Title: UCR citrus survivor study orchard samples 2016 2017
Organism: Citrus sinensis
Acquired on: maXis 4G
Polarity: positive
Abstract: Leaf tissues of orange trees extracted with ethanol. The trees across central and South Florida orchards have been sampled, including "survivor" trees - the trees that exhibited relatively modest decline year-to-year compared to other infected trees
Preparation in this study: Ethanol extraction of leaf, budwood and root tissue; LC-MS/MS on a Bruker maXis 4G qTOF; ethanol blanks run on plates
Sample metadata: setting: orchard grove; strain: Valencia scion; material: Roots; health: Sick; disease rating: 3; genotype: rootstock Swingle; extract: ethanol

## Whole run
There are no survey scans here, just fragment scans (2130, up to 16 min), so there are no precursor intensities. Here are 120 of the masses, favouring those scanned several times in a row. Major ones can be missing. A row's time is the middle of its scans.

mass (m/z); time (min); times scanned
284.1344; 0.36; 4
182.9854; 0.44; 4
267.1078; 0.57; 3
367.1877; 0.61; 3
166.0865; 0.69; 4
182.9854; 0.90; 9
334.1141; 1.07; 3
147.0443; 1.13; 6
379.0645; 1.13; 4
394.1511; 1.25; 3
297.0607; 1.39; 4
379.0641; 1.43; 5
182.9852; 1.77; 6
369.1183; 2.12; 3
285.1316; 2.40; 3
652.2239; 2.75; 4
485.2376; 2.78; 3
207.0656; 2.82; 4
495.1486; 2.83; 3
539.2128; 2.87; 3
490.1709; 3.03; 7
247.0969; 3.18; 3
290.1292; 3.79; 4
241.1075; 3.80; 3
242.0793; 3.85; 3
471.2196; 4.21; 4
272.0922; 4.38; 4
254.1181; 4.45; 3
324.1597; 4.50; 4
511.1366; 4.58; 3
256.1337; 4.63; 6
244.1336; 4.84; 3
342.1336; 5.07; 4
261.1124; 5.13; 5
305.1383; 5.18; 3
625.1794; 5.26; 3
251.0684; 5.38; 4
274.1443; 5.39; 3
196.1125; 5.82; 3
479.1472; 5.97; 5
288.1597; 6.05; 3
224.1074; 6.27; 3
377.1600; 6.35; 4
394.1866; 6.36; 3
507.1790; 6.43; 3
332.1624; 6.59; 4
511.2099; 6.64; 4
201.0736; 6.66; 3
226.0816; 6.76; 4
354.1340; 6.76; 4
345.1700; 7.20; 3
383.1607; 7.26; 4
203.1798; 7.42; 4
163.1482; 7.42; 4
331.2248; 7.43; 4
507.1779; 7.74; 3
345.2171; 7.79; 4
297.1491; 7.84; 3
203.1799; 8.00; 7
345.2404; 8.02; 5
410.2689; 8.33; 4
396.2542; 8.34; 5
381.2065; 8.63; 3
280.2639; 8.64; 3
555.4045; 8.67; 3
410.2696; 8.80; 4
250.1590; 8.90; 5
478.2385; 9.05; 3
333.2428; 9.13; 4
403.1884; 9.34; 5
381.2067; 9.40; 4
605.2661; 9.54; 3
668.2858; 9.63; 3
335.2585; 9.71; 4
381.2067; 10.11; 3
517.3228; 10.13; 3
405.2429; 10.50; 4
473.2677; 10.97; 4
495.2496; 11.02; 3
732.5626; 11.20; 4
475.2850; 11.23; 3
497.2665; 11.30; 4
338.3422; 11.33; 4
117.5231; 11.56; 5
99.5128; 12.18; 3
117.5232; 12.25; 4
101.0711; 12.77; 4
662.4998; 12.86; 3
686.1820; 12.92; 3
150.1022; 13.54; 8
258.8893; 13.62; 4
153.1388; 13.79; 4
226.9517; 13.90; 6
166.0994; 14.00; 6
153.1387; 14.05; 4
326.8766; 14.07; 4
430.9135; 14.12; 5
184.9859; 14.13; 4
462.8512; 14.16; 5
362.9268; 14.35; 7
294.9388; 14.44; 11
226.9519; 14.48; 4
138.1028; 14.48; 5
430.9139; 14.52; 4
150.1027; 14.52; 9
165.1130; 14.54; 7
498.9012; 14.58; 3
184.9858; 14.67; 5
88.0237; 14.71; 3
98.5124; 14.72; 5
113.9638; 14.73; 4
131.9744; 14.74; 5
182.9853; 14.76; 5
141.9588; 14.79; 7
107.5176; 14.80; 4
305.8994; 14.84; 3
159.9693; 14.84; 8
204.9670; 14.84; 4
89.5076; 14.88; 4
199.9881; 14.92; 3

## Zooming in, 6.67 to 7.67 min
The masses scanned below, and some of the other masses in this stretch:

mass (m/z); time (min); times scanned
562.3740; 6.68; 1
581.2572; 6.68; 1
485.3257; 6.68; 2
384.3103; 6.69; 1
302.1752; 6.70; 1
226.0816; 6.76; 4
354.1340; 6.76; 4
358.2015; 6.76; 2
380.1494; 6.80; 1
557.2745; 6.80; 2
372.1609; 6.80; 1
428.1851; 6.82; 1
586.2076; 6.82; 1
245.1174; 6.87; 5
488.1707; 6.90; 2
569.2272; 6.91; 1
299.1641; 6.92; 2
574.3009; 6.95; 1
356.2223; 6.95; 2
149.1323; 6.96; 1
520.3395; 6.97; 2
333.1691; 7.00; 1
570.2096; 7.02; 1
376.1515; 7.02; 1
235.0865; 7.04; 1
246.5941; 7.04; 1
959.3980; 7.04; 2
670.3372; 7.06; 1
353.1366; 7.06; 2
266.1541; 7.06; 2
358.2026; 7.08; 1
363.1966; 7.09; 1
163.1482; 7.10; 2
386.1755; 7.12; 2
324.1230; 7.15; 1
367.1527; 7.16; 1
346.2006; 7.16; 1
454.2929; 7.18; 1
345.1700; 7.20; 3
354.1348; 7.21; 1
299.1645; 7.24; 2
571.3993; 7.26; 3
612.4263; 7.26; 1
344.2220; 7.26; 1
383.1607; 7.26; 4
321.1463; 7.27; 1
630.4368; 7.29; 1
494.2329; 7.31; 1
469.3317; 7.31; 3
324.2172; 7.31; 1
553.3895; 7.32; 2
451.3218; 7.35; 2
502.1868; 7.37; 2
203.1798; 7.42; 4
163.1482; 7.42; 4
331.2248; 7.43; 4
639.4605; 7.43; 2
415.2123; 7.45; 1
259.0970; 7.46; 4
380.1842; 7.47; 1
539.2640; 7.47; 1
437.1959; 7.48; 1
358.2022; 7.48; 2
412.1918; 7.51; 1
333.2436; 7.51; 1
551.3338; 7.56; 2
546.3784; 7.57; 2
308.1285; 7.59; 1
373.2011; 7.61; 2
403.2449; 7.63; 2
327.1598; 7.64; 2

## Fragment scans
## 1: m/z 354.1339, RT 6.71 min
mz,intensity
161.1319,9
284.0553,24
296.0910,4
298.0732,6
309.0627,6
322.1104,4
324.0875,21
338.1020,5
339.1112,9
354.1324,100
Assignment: The ion is C20H20NO5+. Confidence 0.97.
Peak formulas, by exact mass:
- 354.1324 = precursor
- 338.1020 = C19H16NO5+
- 324.0875 = C18H14NO5+
- 322.1104 = C19H16NO4+
- 298.0732 = C16H12NO5+
- 296.0910 = C17H14NO4+
- 284.0553 = C15H10NO5+

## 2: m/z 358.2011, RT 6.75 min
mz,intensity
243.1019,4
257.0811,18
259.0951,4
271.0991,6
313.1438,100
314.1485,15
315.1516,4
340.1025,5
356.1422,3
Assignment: The ion is C21H28NO4+. Confidence 0.96.
Peak formulas, by exact mass:
- 313.1438 = C19H21O4+
- 271.0991 = C16H15O4+
- 259.0951 = C15H15O4+
- 257.0811 = C15H13O4+

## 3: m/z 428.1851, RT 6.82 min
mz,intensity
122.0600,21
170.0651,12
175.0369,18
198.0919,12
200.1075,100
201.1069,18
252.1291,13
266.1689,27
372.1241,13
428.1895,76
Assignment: Precursor loses C4H8 to 372.1241. No confident formula. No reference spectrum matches.

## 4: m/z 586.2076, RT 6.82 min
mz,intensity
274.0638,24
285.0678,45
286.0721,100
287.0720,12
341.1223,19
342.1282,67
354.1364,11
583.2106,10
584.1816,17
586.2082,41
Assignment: Ion formula probably C33H32NO9+. Confidence 0.58.
Peak formulas, by exact mass:
- 586.2082 = precursor
- 354.1364 = C20H20NO5+
- 342.1282 = C26H16N+
- 341.1223 = C16H21O8+
- 286.0721 = C15H12NO5+

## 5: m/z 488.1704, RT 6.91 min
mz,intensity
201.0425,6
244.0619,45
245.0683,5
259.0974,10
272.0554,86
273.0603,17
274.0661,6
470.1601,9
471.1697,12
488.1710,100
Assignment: Precursor loses H2O to 470.1601. Tentative formulas, best first: C23H31NNaO7S+ 0.34; C25H30NO7S+ 0.11. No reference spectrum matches.

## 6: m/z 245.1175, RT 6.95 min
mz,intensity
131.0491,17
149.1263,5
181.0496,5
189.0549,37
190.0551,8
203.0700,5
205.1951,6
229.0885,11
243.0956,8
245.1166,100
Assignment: Likely formula C15H16O3 ([M+H]+, ion C15H17O3+). Confidence 0.94. Class: Coumarins and derivatives.
Peak formulas, by exact mass:
- 245.1166 = precursor
- 203.0700 = C12H11O3+
- 189.0549 = C11H9O3+
- 131.0491 = C9H7O+
Chance of each structure for C15H16O3 [M+H]+:
- 0.34 Osthole, COc1ccc2ccc(=O)oc2c1CC=C(C)C
- 0.66 something else

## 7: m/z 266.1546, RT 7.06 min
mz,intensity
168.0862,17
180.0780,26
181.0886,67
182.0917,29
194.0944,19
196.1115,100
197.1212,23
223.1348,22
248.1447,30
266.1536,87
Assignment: The ion is C18H20NO+. Confidence 1.00.
Peak formulas, by exact mass:
- 266.1536 = precursor
- 248.1447 = C18H18N+
- 196.1115 = C14H14N+

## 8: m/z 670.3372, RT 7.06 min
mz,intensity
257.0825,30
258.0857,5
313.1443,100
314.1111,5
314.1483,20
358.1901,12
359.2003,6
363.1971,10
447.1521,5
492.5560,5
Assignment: Ion formula probably C40H48NO8+. This ion alone may not settle the call. Confidence 0.75.
Peak formulas, by exact mass:
- 363.1971 = C24H27O3+
- 359.2003 = C25H27O2+
- 313.1443 = C19H21O4+
- 257.0825 = C15H13O4+

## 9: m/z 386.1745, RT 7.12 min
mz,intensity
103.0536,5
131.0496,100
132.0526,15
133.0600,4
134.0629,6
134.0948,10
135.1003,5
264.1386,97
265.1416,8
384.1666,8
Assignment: Likely formula C25H23NO3 ([M+H]+, ion C25H24NO3+). Confidence 0.81.
Peak formulas, by exact mass:
- 264.1386 = C18H18NO+
- 131.0496 = C9H7O+
- 103.0536 = C8H7+

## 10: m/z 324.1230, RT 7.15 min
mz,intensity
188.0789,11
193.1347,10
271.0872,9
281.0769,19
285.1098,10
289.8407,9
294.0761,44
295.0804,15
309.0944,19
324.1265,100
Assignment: Ion formula probably C19H18NO4+.

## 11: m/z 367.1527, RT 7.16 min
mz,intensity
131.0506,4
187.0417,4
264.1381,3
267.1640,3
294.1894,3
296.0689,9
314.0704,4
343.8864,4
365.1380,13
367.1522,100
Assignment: Ion formula probably C20H24NaO5+. A better scan would help confirm this.

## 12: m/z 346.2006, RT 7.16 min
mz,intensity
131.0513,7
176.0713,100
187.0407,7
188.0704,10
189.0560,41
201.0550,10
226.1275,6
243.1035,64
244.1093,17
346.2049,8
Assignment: The ion is C20H28NO4+. Confidence 1.00.
Peak formulas, by exact mass:
- 346.2049 = precursor
- 243.1035 = C15H15O3+
- 201.0550 = C12H9O3+
- 189.0560 = C11H9O3+
- 188.0704 = C11H10NO2+
- 187.0407 = C11H7O3+
- 176.0713 = C10H10NO2+

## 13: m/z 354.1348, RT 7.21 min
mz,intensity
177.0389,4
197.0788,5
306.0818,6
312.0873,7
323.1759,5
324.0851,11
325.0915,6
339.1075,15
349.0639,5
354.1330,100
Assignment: Ion formula probably C20H20NO5+.

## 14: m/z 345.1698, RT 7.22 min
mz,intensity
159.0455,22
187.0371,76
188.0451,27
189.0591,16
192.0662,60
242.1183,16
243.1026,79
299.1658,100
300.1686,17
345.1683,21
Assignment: Ion formula probably C20H25O5+. A better scan would help confirm this. Much of the strong signal is not assigned to this ion.

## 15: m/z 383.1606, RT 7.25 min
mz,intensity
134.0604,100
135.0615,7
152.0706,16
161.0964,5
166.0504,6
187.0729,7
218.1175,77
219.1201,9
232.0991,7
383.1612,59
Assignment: Likely formula C21H22N2O5 ([M+H]+, ion C21H23N2O5+). Confidence 0.93.
Peak formulas, by exact mass:
- 383.1612 = precursor
- 232.0991 = C13H14NO3+
- 218.1175 = C13H16NO2+
- 187.0729 = C7H11N2O4+
- 166.0504 = C8H8NO3+
- 161.0964 = C11H13O+
- 152.0706 = C8H10NO2+
- 134.0604 = C8H8NO+

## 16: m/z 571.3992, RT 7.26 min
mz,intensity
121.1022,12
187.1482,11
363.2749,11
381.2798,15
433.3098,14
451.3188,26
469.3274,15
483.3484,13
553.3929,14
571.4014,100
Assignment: The ion is C35H55O6+. Confidence 0.99.
Peak formulas, by exact mass:
- 571.4014 = precursor
- 553.3929 = C35H53O5+
- 483.3484 = C31H47O4+
- 451.3188 = C30H43O3+
- 381.2798 = C26H37O2+
- 363.2749 = C19H39O6+
- 187.1482 = C14H19+
- 121.1022 = C9H13+

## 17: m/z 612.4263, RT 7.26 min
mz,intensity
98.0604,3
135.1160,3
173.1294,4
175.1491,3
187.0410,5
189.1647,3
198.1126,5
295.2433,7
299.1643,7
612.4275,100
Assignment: Ion formula probably C37H58NO6+. A better scan would help confirm this. Confidence 0.78.
Peak formulas, by exact mass:
- 612.4275 = precursor
- 299.1643 = C19H23O3+
- 295.2433 = C22H31+
- 198.1126 = C10H16NO3+
- 189.1647 = C14H21+
- 187.0410 = C11H7O3+
- 175.1491 = C13H19+
- 135.1160 = C10H15+
- 98.0604 = C5H8NO+

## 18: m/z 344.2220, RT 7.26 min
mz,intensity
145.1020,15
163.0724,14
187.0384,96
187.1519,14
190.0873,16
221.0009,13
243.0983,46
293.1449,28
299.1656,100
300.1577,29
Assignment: Ion formula probably C21H30NO3+. Confidence 0.83.
Peak formulas, by exact mass:
- 300.1577 = C18H22NO3+
- 299.1656 = C19H23O3+
- 190.0873 = C11H12NO2+
- 187.0384 = C11H7O3+
- 145.1020 = C11H13+

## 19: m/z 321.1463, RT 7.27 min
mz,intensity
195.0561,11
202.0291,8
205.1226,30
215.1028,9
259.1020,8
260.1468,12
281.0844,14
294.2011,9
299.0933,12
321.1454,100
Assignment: The ion is C19H22NaO3+. This ion alone may not settle the call.

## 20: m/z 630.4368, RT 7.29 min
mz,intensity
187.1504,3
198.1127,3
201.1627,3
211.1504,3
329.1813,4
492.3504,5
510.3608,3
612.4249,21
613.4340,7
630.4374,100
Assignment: Precursor loses H2O to 612.4249. No confident formula. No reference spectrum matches.

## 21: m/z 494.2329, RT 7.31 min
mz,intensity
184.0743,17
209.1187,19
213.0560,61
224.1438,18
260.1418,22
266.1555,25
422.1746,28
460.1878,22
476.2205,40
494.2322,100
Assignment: Precursor loses H2O to 476.2205. Tentative formulas, best first: C32H32NO4+ 0.71; C25H37NO7P+ 0.23. Under C32H32NO4+: fragment formulas: 476.2205 C32H30NO3+, 460.1878 C31H26NO3+, 422.1746 C28H24NO3+, 266.1555 C18H20NO+, 224.1438 C16H18N+, 213.0560 C13H9O3+, 209.1187 C12H17O3+. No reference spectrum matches.

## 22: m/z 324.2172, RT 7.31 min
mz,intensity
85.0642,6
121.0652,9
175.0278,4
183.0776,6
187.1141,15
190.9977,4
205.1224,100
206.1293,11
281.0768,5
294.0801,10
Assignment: The ion is C18H30NO4+. Confidence 0.98.
Peak formulas, by exact mass:
- 205.1224 = C13H17O2+
- 121.0652 = C8H9O+
- 85.0642 = C5H9O+

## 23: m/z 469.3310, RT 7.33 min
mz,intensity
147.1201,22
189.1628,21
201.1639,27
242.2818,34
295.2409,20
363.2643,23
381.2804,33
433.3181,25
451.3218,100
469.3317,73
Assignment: The ion is C30H45O4+.

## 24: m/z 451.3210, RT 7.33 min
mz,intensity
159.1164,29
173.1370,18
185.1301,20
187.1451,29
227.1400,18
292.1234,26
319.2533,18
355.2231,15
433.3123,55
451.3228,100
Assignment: The ion is C30H43O3+. A better scan would help confirm this. Much of the strong signal is not assigned to this ion.

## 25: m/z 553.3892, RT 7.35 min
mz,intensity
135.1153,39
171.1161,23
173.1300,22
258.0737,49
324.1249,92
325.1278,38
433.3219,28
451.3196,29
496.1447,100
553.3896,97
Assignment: Ion formula probably C35H53O5+. A better scan would help confirm this. Much of the strong signal is not assigned to this ion.

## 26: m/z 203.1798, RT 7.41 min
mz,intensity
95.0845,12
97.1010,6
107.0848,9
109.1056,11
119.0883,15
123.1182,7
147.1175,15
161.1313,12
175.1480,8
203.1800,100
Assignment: The ion is C15H23+.

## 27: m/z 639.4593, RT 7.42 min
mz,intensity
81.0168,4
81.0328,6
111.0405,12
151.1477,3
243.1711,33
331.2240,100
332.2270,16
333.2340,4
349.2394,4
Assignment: Ion formula probably C38H64NaO6+. Confidence 0.51.
Peak formulas, by exact mass:
- 349.2394 = C21H33O4+
- 331.2240 = C19H32NaO3+
- 243.1711 = C15H24NaO+
- 111.0405 = C4H8NaO2+
- 81.0328 = C5H5O+

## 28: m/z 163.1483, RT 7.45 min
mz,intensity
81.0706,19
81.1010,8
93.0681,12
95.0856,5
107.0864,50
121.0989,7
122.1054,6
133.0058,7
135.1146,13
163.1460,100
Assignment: Precursor loses C4H8 to 107.0864, C5H8 to 95.0856. Tentative formulas, best first: C12H19+ 0.60. Under C12H19+: peaks explained: 107.0864 C8H11+, 95.0856 C7H11+, 81.0706 C6H9+. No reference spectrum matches.

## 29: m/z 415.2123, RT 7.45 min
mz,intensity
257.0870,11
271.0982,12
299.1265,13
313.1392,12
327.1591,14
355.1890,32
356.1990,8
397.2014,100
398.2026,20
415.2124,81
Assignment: Likely formula C24H30O6 ([M+H]+, ion C24H31O6+). Confidence 0.95.
Peak formulas, by exact mass:
- 415.2124 = precursor
- 397.2014 = C24H29O5+
- 355.1890 = C22H27O4+
- 327.1591 = C20H23O4+
- 299.1265 = C18H19O4+
- 271.0982 = C16H15O4+

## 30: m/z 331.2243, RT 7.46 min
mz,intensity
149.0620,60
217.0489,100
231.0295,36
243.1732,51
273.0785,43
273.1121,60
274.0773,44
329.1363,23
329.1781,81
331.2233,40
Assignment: Ion formula probably C19H32NaO3+. A better scan would help confirm this. Much of the strong signal is not assigned to this ion.

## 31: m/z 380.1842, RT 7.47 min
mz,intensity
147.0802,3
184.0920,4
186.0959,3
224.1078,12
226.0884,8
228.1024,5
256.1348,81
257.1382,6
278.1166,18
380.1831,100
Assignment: Likely formula C21H27NO4 ([M+Na]+, ion C21H27NNaO4+). Confidence 0.88. Class: Quinolines and derivatives.
Peak formulas, by exact mass:
- 380.1831 = precursor
- 256.1348 = C16H18NO2+
- 228.1024 = C14H14NO2+
- 226.0884 = C14H12NO2+
- 224.1078 = C15H14NO+
- 147.0802 = C10H11O+

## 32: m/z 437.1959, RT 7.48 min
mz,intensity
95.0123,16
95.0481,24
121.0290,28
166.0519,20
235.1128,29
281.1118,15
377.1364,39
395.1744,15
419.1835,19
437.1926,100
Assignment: Elutes with scan 29, and together they fit one molecule, C24H30O6, as [M+H]+ there and [M+Na]+ here. That would make the ion C24H30NaO6+.
Peak formulas, by exact mass:
- 437.1926 = precursor
- 419.1835 = C24H28NaO5+
- 377.1364 = C21H22NaO5+
- 235.1128 = C17H15O+
- 121.0290 = C7H5O2+
- 95.0123 = C5H3O2+

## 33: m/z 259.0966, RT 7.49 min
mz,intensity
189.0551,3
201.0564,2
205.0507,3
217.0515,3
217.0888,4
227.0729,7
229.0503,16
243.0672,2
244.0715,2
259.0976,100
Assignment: Likely formula C15H14O4 ([M+H]+, ion C15H15O4+). Confidence 0.84.
Peak formulas, by exact mass:
- 259.0976 = precursor
- 243.0672 = C14H11O4+
- 229.0503 = C13H9O4+
- 217.0515 = C12H9O4+
- 205.0507 = C11H9O4+
- 201.0564 = C12H9O3+
- 189.0551 = C11H9O3+
Chance of each structure for C15H14O4 [M+H]+:
- 0.24 Xanthoxyletin, COc1c2c(cc3oc(=O)ccc13)OC(C)(C)C=C2
- 0.07 5-Methoxyseselin, COc1cc2c(c3oc(=O)ccc13)C=CC(C)(C)O2
- 0.69 something else

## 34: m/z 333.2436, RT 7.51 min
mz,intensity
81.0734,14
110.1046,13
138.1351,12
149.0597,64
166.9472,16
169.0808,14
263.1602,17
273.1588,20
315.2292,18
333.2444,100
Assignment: Ion formula probably C21H33O3+. Much of the strong signal is not assigned to this ion.

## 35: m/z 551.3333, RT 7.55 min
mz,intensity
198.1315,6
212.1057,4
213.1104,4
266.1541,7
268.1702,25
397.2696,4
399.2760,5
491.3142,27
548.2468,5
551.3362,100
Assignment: Ion formula probably C32H48NaO6+. Confidence 0.58.
Peak formulas, by exact mass:
- 491.3142 = C30H44NaO4+
- 397.2696 = C24H38NaO3+
- 213.1104 = C9H18NaO4+

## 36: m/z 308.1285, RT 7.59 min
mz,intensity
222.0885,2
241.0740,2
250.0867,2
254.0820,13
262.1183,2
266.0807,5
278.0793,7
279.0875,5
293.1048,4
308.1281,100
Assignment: Likely formula C19H17NO3 ([M+H]+, ion C19H18NO3+). Confidence 0.89.
Peak formulas, by exact mass:
- 308.1281 = precursor
- 278.0793 = C17H12NO3+
- 266.0807 = C16H12NO3+
- 254.0820 = C15H12NO3+
- 250.0867 = C16H12NO2+
Chance of each structure for C19H17NO3 [M+H]+:
- 0.09 C=C(C)C1Cc2c(cc3c(c2O)c(=O)c2ccccc2n3C)O1
- 0.08 Rutacridone, C=C(C)C1Cc2c(cc(O)c3c(=O)c4ccccc4n(C)c23)O1
- 0.04 Noracronycine, Cn1c2ccccc2c(=O)c2c(O)cc3c(c21)C=CC(C)(C)O3
- 0.03 C=C(C)C1Cc2c(cc(OC)c3c(=O)c4ccccc4[nH]c23)O1
- 0.03 5-hydroxy-2,2,11-trimethylpyrano[3,2-b]acridin-6-one, Cn1c2ccccc2c(=O)c2c(O)c3c(cc21)OC(C)(C)C=C3 (in silico)
- 0.73 something else

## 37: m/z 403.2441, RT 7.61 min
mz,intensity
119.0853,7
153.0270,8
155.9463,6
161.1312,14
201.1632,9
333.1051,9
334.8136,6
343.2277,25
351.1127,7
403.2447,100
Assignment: The ion is C22H36NaO5+. A better scan would help confirm this.

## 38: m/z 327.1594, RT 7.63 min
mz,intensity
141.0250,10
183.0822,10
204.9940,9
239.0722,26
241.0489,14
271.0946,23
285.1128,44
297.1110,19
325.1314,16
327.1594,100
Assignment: Likely formula C20H22O4 ([M+H]+, ion C20H23O4+).

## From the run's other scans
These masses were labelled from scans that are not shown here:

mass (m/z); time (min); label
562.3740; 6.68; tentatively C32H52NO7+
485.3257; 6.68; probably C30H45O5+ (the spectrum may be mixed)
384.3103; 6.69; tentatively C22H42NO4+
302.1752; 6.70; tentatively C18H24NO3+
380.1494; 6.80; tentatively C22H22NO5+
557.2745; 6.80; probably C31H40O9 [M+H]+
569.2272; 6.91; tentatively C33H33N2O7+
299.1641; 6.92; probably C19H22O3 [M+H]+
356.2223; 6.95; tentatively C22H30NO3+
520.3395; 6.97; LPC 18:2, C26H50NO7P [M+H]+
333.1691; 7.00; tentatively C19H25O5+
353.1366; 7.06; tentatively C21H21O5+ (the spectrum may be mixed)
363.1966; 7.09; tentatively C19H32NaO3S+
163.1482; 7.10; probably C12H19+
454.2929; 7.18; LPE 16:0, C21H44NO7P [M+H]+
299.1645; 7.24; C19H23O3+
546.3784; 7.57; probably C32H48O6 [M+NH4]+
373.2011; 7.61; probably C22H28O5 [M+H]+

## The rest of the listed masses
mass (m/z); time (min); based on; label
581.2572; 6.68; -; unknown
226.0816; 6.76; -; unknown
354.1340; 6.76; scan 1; C20H20NO5+
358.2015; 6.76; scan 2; C21H28NO4+
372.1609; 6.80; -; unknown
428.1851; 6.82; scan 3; unknown
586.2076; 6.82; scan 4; tentatively C33H32NO9+
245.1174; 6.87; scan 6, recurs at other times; probably C15H16O3 [M+H]+ (perhaps background, or a peak's tail)
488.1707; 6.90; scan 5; unknown
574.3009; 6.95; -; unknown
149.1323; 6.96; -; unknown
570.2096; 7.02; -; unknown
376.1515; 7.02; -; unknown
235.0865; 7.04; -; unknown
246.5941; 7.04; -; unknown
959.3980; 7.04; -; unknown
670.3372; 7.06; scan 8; tentatively C40H48NO8+
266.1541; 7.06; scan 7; C18H20NO+
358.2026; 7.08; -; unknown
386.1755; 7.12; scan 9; probably C25H23NO3 [M+H]+
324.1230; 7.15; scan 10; tentatively C19H18NO4+
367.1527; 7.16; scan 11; tentatively C20H24NaO5+
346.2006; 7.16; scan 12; C20H28NO4+
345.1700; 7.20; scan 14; tentatively C20H25O5+ (the spectrum may be mixed)
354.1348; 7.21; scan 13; tentatively C20H20NO5+
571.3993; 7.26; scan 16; C35H55O6+
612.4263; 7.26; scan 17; tentatively C37H58NO6+
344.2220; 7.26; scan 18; tentatively C21H30NO3+
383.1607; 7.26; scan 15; probably C21H22N2O5 [M+H]+
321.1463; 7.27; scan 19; probably C19H22NaO3+
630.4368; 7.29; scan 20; unknown
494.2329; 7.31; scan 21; unknown
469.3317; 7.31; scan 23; probably C30H45O4+
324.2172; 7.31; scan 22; C18H30NO4+
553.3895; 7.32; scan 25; tentatively C35H53O5+ (the spectrum may be mixed)
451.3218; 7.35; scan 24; probably C30H43O3+ (the spectrum may be mixed)
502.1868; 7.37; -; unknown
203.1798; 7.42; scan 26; probably C15H23+
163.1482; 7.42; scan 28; unknown
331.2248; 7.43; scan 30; tentatively C19H32NaO3+ (the spectrum may be mixed)
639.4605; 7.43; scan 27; tentatively C38H64NaO6+
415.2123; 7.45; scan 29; probably C24H30O6 [M+H]+
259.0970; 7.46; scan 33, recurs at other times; probably C15H14O4 [M+H]+ (perhaps background, or a peak's tail)
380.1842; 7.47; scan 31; probably C21H27NO4 [M+Na]+
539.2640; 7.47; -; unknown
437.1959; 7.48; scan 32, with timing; probably [M+Na]+ of the molecule that gives 415.2123 (C24H30O6)
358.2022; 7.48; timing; probably [M+H]+ of the molecule that gives 380.1842 (C21H27NO4)
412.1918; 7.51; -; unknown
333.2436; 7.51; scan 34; tentatively C21H33O3+ (the spectrum may be mixed)
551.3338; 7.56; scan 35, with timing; probably [M+Na]+ of the molecule that gives 546.3784 (C32H48O6)
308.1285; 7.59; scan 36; probably C19H17NO3 [M+H]+
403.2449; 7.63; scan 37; probably C22H36NaO5+
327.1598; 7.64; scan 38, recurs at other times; probably C20H22O4 [M+H]+ (perhaps background, or a peak's tail)

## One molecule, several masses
- At 7.45 min, 2 masses probably come from one molecule, C24H30O6: 415.2123 [M+H]+ and 437.1959 [M+Na]+.
- At 7.47 min, 2 masses probably come from one molecule, C21H27NO4: 380.1842 [M+Na]+ and 358.2022 [M+H]+.
- At 7.57 min, 2 masses probably come from one molecule, C32H48O6: 546.3784 [M+NH4]+ and 551.3338 [M+Na]+.